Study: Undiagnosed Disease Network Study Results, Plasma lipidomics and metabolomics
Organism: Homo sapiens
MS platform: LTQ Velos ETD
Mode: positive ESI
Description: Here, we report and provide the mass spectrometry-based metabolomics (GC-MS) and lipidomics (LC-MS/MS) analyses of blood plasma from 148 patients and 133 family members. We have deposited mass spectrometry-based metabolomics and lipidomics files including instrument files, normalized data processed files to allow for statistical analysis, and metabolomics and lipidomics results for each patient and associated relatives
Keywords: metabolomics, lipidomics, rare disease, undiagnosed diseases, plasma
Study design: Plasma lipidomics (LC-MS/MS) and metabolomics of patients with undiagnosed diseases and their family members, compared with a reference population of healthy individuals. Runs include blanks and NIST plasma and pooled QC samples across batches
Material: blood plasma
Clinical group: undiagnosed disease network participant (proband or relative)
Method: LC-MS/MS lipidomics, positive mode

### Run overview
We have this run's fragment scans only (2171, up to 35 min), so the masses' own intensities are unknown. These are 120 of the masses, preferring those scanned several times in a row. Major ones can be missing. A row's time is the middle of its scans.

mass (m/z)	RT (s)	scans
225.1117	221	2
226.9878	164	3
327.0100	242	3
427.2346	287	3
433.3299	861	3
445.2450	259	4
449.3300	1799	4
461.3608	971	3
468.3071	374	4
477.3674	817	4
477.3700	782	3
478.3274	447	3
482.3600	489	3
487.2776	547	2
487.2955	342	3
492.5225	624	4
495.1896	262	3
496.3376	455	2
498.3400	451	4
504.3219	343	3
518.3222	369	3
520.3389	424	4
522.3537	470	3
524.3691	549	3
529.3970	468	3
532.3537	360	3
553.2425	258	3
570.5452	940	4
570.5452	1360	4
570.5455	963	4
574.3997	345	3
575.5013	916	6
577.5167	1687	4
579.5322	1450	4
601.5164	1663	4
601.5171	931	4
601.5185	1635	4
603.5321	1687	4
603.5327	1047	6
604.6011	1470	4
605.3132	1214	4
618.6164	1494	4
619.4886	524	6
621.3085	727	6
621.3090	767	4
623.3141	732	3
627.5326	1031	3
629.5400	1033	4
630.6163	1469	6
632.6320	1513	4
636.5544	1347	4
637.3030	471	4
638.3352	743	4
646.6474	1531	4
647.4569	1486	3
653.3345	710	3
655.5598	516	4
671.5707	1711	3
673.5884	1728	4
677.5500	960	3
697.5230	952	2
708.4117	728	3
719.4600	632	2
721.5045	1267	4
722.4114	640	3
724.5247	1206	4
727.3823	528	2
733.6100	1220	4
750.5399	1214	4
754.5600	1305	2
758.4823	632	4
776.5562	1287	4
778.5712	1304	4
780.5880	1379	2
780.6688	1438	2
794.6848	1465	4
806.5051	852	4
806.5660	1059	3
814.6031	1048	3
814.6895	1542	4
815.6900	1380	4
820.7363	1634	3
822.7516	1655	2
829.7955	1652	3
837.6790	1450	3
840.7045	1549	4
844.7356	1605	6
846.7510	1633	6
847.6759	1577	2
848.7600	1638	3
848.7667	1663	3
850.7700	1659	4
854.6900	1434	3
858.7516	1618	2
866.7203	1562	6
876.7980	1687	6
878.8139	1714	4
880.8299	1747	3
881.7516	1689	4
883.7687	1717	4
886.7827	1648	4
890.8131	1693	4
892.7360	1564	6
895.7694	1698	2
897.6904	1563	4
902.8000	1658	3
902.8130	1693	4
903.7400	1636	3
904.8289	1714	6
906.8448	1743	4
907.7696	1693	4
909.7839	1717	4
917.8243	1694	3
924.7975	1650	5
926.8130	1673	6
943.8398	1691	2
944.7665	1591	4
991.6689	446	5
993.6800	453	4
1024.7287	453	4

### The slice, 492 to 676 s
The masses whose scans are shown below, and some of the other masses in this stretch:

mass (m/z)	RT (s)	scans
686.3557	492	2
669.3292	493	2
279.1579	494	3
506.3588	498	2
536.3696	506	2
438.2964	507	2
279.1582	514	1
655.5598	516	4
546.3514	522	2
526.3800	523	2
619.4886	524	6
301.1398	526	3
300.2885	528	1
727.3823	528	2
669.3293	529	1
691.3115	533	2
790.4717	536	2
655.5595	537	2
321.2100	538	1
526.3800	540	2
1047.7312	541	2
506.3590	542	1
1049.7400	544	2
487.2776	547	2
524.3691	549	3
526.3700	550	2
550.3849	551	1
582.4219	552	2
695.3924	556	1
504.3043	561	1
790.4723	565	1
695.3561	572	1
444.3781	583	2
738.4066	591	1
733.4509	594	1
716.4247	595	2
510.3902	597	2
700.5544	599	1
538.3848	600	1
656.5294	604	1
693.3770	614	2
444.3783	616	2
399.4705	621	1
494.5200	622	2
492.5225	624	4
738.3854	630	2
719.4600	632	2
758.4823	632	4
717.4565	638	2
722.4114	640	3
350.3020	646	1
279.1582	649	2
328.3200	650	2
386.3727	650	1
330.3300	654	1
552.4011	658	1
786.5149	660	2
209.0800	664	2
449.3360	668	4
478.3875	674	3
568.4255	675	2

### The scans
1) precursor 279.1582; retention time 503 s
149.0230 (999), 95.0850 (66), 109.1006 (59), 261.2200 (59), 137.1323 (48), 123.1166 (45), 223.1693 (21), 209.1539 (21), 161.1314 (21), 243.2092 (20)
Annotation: Tentatively Dibutyl phthalate, CCCCOC(=O)c1ccccc1C(=O)OCCCC or a related isomer (C16H22O4, [M+H]+). Estimated probability 0.51. Class: Benzene and substituted derivatives.
Assigned peaks:
149.0230: C8H5O3+
137.1323: C10H17+
123.1166: C9H15+
109.1006: C8H13+
95.0850: C7H11+

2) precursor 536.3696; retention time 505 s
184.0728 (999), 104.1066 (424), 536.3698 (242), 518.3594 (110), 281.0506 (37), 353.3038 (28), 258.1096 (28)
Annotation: [M+H]+ of LPC 19:1, C27H54NO7P (rule-based lipid annotation). Double-bond position and branching are not determined.
Assigned peaks:
536.3698: C27H55NO7P+ precursor
518.3594: C27H53NO6P+ loss of H2O
184.0728: C5H15NO4P+
104.1066: C5H14NO+

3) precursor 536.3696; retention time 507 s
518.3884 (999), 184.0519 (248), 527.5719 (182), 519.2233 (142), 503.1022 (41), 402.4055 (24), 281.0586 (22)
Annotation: Tentative composition C27H55NO7P+. Much of the strong signal is not assigned to this ion.

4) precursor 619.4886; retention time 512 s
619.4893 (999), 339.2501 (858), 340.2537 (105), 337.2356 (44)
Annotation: Tentative composition C36H68NaO6+. Estimated probability 0.61.
Assigned peaks:
619.4893: C36H68NaO6+ precursor
339.2501: C18H36NaO4+
337.2356: C20H33O4+

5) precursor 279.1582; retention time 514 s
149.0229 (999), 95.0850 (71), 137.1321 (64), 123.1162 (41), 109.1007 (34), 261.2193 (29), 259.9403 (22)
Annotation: Tentatively Dibutyl phthalate, CCCCOC(=O)c1ccccc1C(=O)OCCCC or a related isomer (C16H22O4, [M+H]+). Estimated probability 0.51.
Assigned peaks:
149.0229: C8H5O3+
137.1321: C10H17+
123.1162: C9H15+
95.0850: C7H11+

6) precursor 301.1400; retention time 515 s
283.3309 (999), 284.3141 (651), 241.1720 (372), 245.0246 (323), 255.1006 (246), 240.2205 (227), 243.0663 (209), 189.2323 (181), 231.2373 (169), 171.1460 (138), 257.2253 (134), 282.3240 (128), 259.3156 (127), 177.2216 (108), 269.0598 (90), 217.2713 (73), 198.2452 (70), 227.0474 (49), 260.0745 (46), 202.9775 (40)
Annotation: Composition C16H22NaO4+; not identified further. This ion alone may not settle the call.

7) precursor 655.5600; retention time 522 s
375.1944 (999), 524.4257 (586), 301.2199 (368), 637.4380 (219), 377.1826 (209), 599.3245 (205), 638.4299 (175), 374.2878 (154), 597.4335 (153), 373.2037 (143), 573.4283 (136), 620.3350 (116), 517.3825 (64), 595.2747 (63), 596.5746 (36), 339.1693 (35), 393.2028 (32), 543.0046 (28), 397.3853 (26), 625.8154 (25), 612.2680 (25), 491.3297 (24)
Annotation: Tentative composition C38H75N2O6+. This scan alone may not settle the call. Much of the strong signal is not assigned to this ion.

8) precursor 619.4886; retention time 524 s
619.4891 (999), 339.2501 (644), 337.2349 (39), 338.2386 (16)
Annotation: Tentative composition C36H68NaO6+. This scan alone may not settle the call. Estimated probability 0.88.
Assigned peaks:
619.4891: C36H68NaO6+ precursor
339.2501: C18H36NaO4+
337.2349: C18H34NaO4+

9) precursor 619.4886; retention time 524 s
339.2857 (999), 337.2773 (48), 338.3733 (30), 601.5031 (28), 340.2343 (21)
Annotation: Tentative composition C36H68NaO6+. This scan alone may not settle the call. Estimated probability 0.88.
Assigned peaks:
339.2857: C19H40NaO3+

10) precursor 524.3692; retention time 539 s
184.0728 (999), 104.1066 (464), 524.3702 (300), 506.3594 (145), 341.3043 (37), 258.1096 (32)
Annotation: Lipid: LPC 18:0 (C26H54NO7P, [M+H]+).
Assigned peaks:
524.3702: C26H55NO7P+ precursor
506.3594: C26H53NO6P+ loss of H2O
184.0728: C5H15NO4P+
104.1066: C5H14NO+

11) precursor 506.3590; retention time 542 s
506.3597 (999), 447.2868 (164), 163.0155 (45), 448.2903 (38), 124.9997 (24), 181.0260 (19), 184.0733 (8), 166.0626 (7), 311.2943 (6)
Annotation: [M+H]+ of LPC O-18:2, C26H52NO6P; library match, given at the level the spectrum supports.
Assigned peaks:
506.3597: C26H53NO6P+ precursor
447.2868: C23H44O6P+ loss of C3H9N
184.0733: C5H15NO4P+
181.0260: C5H10O5P+
163.0155: C5H8O4P+
124.9997: C2H6O4P+

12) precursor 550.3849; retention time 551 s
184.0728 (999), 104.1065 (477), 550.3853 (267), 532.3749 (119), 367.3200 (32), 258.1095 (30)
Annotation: lysophosphatidylcholine; LPC 20:1; C28H56NO7P; [M+H]+.
Assigned peaks:
550.3853: C28H57NO7P+ precursor
532.3749: C28H55NO6P+ loss of H2O
184.0728: C5H15NO4P+
104.1065: C5H14NO+

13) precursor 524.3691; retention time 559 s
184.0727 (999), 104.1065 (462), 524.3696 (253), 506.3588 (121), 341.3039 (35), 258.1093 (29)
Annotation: LPC 18:0, C26H54NO7P, [M+H]+; lysophosphatidylcholine by its class-specific fragments. Branching and the place of the chain on the backbone are not determined.
Assigned peaks:
524.3696: C26H55NO7P+ precursor
506.3588: C26H53NO6P+ loss of H2O
184.0727: C5H15NO4P+
104.1065: C5H14NO+

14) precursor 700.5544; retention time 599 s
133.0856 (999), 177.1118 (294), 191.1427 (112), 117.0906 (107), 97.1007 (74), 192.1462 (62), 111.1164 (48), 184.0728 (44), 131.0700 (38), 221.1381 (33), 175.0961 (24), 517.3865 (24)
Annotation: C36H78NO11+; most likely C36H74O11 as [M+NH4]+. No structure assigned. Estimated probability 0.98.
Assigned peaks:
191.1427: C13H19O+
177.1118: C8H17O4+
133.0856: C6H13O3+
117.0906: C6H13O2+
111.1164: C8H15+
97.1007: C7H13+
Chance of each structure for C36H74O11 [M+NH4]+:
CCCCCCCCCCCCCCCCOCCOCCOCCOCCOCCOCCOCCOCCOCCOCCO, p=0.50
not listed, p=0.50

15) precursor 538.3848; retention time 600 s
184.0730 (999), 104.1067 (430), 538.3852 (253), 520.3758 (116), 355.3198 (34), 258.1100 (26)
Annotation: Fragments are those of a lysophosphatidylcholine. Mass fits LPC 19:0, C27H56NO7P, as [M+H]+. The spectrum gives chain length, not branching or attachment site.
Assigned peaks:
538.3852: C27H57NO7P+ precursor
520.3758: C27H55NO6P+ loss of H2O
184.0730: C5H15NO4P+
104.1067: C5H14NO+

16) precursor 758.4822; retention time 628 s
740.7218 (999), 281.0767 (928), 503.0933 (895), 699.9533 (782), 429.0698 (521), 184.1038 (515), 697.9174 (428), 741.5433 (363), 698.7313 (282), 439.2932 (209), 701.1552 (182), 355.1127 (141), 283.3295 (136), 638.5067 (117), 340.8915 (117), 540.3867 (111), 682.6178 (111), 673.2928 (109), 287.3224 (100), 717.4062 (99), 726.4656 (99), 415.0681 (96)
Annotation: Tentative composition C44H64N5O6+. This ion alone may not settle the call.

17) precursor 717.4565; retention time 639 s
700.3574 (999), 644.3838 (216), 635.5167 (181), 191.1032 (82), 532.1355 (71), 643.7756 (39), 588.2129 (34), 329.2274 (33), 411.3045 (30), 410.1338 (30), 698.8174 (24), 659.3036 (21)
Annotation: Tentative composition C42H61N4O6+. This scan alone may not settle the call. Much of the strong signal is not assigned to this ion.

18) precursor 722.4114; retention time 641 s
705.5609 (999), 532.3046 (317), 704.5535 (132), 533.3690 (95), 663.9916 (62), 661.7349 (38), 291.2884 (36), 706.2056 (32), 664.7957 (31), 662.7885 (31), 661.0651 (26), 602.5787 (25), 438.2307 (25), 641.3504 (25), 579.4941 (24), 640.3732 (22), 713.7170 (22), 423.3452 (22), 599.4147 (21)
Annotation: Tentative composition C42H57N3NaO6+. This scan alone may not settle the call.

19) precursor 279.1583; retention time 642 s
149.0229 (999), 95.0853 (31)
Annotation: C16H23O4+; most likely C16H22O4 as [M+H]+. No structure assigned. Estimated probability 0.95.
Assigned peaks:
149.0229: C8H5O3+

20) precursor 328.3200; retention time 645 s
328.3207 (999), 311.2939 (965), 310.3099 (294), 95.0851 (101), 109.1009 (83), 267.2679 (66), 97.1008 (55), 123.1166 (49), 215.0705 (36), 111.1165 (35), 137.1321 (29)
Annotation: Likely NAE 18:0, CCCCCCCCCCCCCCCCCC(=O)NCCO or a close isomer (C20H41NO2, [M+H]+). Estimated probability 0.70.
Assigned peaks:
328.3207: C20H42NO2+ precursor
311.2939: C20H39O2+ loss of NH3
310.3099: C20H40NO+ loss of H2O
267.2679: C18H35O+ loss of C2H7NO
123.1166: C9H15+
109.1009: C8H13+
97.1008: C7H13+
95.0851: C7H11+

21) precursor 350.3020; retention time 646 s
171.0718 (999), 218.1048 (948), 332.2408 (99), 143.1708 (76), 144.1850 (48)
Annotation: Elutes with scan 20, and the two masses fit one molecule, C20H41NO2, as [M+H]+ there and [M+Na]+ here. That would make the ion C20H41NNaO2+.

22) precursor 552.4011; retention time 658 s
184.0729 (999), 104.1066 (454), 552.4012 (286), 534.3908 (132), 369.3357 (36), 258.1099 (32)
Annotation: Level 3: LPC 20:0 | C28H58NO7P | [M+H]+. The spectrum gives chain length, not branching or attachment site.
Assigned peaks:
552.4012: C28H59NO7P+ precursor
534.3908: C28H57NO6P+ loss of H2O
184.0729: C5H15NO4P+
104.1066: C5H14NO+

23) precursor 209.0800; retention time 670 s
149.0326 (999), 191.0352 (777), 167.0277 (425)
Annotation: Tentative composition C11H13O4+. Much of the strong signal is not assigned to this ion.

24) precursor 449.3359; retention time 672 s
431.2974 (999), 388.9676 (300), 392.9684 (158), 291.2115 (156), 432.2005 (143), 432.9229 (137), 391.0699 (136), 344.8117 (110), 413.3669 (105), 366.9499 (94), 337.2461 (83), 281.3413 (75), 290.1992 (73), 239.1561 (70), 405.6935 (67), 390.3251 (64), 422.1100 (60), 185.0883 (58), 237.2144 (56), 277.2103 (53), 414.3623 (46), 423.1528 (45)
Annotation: Tentative composition C26H45N2O4+. This scan alone may not settle the call. Much of the strong signal is not assigned to this ion.

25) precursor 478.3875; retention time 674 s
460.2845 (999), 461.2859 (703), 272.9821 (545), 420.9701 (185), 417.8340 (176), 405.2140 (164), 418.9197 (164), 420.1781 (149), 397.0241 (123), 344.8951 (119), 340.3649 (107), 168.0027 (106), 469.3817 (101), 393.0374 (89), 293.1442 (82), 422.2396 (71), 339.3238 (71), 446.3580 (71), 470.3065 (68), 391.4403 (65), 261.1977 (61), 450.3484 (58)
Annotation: Tentative composition C29H52NO4+. Much of the strong signal is not assigned to this ion.

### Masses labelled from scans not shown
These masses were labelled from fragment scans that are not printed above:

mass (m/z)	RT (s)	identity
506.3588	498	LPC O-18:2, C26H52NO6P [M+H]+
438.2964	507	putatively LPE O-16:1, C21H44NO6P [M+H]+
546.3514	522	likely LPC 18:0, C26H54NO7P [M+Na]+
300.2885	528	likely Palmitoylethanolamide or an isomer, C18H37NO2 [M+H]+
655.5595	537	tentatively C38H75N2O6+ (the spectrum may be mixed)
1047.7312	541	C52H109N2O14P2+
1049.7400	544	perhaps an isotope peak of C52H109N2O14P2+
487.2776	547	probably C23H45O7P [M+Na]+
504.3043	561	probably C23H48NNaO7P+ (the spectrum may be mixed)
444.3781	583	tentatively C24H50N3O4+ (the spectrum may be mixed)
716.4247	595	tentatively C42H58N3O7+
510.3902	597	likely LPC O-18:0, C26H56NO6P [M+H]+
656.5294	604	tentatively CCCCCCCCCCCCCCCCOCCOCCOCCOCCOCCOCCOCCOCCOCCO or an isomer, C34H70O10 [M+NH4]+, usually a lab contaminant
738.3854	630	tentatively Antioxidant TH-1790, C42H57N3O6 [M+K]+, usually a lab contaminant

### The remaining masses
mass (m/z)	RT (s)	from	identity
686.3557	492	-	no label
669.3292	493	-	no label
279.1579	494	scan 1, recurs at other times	tentatively Dibutyl phthalate or an isomer, C16H22O4 [M+H]+, usually a lab contaminant (perhaps background, or a peak's tail)
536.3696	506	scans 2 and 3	LPC 19:1, C27H54NO7P [M+H]+
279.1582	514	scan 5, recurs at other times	tentatively Dibutyl phthalate or an isomer, C16H22O4 [M+H]+, usually a lab contaminant (perhaps background, or a peak's tail)
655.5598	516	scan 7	tentatively C38H75N2O6+ (the spectrum may be mixed)
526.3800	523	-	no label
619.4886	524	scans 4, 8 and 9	tentatively C36H68NaO6+
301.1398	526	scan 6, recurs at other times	probably C16H22NaO4+ (perhaps background, or a peak's tail)
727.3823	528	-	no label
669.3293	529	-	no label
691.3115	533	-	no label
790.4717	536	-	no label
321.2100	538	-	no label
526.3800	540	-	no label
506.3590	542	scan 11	putatively LPC O-18:2, C26H52NO6P [M+H]+
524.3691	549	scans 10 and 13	LPC 18:0, C26H54NO7P [M+H]+
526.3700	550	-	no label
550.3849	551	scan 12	LPC 20:1, C28H56NO7P [M+H]+
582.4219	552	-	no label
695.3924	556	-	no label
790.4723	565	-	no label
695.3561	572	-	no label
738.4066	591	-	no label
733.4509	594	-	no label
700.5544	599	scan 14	probably C36H74O11 [M+NH4]+
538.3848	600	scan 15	LPC 19:0, C27H56NO7P [M+H]+
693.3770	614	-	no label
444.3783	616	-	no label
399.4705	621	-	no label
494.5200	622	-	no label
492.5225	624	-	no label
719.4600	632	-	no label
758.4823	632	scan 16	tentatively C44H64N5O6+
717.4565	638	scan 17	tentatively C42H61N4O6+ (the spectrum may be mixed)
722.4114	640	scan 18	tentatively C42H57N3NaO6+
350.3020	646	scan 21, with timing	probably [M+Na]+ of the molecule that gives 328.3200 (likely NAE 18:0 or an isomer)
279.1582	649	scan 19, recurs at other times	probably C16H22O4 [M+H]+ (perhaps background, or a peak's tail)
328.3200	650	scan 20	likely NAE 18:0 or an isomer, C20H41NO2 [M+H]+
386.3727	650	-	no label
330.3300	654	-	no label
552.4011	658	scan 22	LPC 20:0, C28H58NO7P [M+H]+
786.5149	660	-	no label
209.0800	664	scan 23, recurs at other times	tentatively C11H13O4+ (the spectrum may be mixed) (perhaps background, or a peak's tail)
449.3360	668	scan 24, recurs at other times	tentatively C26H45N2O4+ (the spectrum may be mixed) (perhaps background, or a peak's tail)
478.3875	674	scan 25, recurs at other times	tentatively C29H52NO4+ (the spectrum may be mixed) (perhaps background, or a peak's tail)
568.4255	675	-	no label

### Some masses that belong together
- At 650 s, 2 masses probably come from one molecule, likely NAE 18:0 or an isomer (C20H41NO2): 328.3200 [M+H]+ and 350.3020 [M+Na]+.